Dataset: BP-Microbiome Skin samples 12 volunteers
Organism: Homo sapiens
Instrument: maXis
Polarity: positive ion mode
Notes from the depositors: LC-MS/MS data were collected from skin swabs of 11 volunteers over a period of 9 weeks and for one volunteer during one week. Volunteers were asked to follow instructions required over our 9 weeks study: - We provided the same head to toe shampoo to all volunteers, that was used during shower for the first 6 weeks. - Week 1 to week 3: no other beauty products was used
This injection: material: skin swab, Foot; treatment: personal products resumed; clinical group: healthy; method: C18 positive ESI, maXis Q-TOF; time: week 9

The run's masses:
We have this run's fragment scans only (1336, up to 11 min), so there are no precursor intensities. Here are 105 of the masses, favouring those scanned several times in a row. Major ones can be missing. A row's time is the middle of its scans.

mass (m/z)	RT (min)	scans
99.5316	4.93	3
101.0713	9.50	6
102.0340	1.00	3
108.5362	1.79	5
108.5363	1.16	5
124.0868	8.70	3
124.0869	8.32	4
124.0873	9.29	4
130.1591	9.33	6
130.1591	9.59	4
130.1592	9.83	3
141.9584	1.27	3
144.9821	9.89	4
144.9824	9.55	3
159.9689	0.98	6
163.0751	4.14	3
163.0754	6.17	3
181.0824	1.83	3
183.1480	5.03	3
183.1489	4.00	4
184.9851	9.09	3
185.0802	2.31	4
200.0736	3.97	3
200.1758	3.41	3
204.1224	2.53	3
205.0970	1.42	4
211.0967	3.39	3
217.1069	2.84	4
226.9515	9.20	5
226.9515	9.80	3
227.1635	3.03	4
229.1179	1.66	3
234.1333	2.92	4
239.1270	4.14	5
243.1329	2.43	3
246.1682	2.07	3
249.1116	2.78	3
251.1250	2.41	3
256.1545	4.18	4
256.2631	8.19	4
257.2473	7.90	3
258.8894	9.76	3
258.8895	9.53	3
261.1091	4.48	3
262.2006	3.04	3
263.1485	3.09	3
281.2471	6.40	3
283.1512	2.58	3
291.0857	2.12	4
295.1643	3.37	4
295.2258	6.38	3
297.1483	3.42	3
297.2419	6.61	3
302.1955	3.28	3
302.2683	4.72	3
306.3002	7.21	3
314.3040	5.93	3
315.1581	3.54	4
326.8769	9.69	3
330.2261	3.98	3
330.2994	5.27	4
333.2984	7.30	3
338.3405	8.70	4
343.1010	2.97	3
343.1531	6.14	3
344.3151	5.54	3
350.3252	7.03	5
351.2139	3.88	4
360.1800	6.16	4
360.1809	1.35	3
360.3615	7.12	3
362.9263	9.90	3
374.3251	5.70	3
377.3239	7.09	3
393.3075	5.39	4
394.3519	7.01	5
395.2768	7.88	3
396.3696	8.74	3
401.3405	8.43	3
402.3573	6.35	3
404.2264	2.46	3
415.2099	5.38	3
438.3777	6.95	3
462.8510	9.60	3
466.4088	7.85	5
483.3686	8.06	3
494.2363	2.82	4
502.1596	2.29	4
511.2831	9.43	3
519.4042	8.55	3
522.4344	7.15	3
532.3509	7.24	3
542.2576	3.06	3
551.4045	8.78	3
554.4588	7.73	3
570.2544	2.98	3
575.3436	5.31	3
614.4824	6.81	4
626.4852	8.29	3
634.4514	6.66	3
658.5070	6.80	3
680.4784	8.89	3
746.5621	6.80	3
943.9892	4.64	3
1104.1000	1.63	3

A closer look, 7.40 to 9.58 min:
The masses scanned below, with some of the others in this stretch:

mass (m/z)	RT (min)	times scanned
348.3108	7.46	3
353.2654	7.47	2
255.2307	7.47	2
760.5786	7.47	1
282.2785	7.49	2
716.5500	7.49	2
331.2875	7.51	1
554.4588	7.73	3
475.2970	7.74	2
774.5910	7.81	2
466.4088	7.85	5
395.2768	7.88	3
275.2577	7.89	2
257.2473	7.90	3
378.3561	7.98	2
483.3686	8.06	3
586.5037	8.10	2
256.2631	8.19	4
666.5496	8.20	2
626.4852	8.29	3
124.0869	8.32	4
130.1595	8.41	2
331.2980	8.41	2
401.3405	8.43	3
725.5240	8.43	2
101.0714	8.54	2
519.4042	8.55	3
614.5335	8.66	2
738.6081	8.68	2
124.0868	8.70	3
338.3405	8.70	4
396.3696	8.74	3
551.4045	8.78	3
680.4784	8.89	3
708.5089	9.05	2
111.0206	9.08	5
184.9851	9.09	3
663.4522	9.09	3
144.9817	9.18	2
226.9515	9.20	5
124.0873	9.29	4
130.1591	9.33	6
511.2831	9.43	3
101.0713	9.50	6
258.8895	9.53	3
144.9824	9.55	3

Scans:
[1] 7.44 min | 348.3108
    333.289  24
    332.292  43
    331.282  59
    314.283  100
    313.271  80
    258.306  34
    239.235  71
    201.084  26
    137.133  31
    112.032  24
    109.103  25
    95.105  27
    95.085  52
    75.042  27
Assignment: Best ion formula, uncertain: C19H42NO4+. Estimated probability 0.86.
Peak assignments:
m/z 331.282 C19H39O4+ (NH3 lost)
m/z 313.271 C19H37O3+ (H2O + NH3 lost)
m/z 239.235 C16H31O+
m/z 137.133 C10H17+
m/z 95.085 C7H11+

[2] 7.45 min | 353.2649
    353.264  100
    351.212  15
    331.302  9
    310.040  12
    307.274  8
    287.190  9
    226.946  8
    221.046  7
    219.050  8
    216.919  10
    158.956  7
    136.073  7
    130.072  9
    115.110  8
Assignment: The ion is C19H38NaO4+. This ion alone may not settle the call.

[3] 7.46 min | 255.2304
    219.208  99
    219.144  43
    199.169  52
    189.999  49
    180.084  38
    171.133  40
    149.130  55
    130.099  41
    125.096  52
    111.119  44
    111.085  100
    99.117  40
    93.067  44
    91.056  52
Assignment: Best ion formula, uncertain: C16H31O2+. Much of the strong signal is not assigned to this ion.

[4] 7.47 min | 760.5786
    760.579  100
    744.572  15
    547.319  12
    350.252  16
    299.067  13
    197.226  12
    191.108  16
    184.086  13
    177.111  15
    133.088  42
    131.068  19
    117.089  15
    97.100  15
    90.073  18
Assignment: Best ion formula, uncertain: C38H82NO13+. This scan alone may not settle the call.

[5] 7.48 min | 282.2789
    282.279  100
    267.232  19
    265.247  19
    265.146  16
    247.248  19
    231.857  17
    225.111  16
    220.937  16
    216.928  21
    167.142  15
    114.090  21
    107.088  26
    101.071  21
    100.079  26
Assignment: The ion is C18H36NO+. This scan alone may not settle the call. Much of the strong signal is not assigned to this ion.

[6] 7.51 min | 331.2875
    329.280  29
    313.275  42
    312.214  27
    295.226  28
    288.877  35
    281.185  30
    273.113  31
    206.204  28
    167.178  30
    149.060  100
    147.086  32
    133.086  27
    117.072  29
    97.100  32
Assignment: Best ion formula, uncertain: C19H39O4+. This scan alone may not settle the call. Much of the strong signal is not assigned to this ion.

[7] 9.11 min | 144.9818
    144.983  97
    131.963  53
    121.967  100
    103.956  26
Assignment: Likely inorganic or metal-containing ion. Estimated probability 0.80.

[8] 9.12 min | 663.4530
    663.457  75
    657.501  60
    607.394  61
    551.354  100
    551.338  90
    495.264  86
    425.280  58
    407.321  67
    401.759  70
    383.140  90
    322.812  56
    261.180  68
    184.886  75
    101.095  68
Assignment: The ion is C42H64O4P+. This scan alone may not settle the call. Much of the strong signal is not assigned to this ion.

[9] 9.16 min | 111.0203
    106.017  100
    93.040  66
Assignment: Best ion formula, uncertain: C2H8O3P+. This scan alone may not settle the call. Much of the strong signal is not assigned to this ion.

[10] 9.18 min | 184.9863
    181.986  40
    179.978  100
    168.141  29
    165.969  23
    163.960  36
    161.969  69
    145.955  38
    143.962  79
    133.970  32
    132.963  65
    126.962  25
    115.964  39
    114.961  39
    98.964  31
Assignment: Likely inorganic or metal-containing ion. This scan alone may not settle the call. Estimated probability 0.75.

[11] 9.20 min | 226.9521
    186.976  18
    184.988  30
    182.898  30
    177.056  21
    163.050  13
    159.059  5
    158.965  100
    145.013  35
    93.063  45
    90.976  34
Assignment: Likely salt cluster ion. This scan alone may not settle the call. Estimated probability 0.78.

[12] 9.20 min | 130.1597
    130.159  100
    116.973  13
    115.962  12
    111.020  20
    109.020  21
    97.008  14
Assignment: Best ion formula, uncertain: C8H20N+. This scan alone may not settle the call.

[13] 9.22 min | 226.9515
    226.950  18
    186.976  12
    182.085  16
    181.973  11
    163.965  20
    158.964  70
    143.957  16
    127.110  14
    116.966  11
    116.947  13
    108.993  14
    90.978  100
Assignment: Likely salt cluster ion. Estimated probability 0.80.

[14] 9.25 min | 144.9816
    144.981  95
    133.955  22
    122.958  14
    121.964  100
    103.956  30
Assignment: Likely iron adduct ion: FeC3H7NO2+. This scan alone may not settle the call. Estimated probability 0.93.

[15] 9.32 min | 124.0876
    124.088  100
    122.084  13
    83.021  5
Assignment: The ion is C6H10N3+. This scan alone may not settle the call.

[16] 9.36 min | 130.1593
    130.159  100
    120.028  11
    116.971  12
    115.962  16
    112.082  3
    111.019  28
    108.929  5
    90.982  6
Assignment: Best ion formula, uncertain: C8H20N+.

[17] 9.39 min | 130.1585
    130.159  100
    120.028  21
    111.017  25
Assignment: The ion is C8H20N+.

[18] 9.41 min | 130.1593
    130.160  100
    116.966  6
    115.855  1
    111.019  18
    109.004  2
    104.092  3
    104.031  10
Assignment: Best ion formula, uncertain: C8H20N+.

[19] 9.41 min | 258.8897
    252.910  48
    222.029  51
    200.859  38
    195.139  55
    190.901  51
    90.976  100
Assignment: Likely inorganic or metal-containing ion. This scan alone may not settle the call. Estimated probability 0.78.

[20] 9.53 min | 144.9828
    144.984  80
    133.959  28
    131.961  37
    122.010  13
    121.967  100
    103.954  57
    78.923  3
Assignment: Likely inorganic or metal-containing ion. Estimated probability 0.80.

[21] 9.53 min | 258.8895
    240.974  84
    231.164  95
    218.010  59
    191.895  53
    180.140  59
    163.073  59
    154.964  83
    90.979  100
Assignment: Likely inorganic or metal-containing ion. This scan alone may not settle the call. Estimated probability 0.77.

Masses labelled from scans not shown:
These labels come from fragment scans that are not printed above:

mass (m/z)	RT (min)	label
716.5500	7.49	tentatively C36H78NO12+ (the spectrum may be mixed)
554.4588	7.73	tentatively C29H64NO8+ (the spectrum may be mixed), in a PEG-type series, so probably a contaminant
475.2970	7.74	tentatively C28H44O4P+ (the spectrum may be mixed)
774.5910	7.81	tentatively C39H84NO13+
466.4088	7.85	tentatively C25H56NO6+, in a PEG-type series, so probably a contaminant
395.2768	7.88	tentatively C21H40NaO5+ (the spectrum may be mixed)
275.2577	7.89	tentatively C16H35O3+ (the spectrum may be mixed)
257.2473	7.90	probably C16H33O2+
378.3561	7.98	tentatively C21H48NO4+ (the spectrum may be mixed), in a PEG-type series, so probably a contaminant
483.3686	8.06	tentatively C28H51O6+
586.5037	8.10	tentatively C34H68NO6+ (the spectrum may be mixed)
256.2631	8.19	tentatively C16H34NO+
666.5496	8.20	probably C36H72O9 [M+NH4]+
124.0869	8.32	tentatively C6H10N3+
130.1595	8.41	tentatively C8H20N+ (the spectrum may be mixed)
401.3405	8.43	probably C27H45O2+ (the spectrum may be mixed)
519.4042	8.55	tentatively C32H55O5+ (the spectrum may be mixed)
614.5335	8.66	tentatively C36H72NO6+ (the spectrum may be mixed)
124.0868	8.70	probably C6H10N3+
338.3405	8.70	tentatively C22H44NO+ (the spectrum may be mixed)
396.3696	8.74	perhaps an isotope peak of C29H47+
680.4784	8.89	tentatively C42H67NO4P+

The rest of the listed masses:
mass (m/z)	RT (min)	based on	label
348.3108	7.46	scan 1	tentatively C19H42NO4+
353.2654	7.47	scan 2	probably C19H38NaO4+
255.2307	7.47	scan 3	tentatively C16H31O2+ (the spectrum may be mixed)
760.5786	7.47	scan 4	tentatively C38H82NO13+
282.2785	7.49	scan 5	probably C18H36NO+ (the spectrum may be mixed)
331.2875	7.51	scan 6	tentatively C19H39O4+ (the spectrum may be mixed)
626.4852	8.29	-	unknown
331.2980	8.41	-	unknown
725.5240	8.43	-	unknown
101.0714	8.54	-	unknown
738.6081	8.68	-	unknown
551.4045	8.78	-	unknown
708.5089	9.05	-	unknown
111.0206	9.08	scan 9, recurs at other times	tentatively C2H8O3P+ (the spectrum may be mixed) (perhaps background, or a peak's tail)
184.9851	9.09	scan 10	probably an inorganic or metal-containing ion
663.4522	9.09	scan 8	probably C42H64O4P+ (the spectrum may be mixed)
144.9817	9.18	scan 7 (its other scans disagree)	probably an inorganic or metal-containing ion
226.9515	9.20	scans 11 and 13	probably a salt cluster ion
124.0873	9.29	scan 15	probably C6H10N3+
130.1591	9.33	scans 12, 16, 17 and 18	tentatively C8H20N+
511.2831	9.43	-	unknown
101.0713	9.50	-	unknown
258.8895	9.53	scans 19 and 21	probably an inorganic or metal-containing ion
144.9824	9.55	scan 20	probably an inorganic or metal-containing ion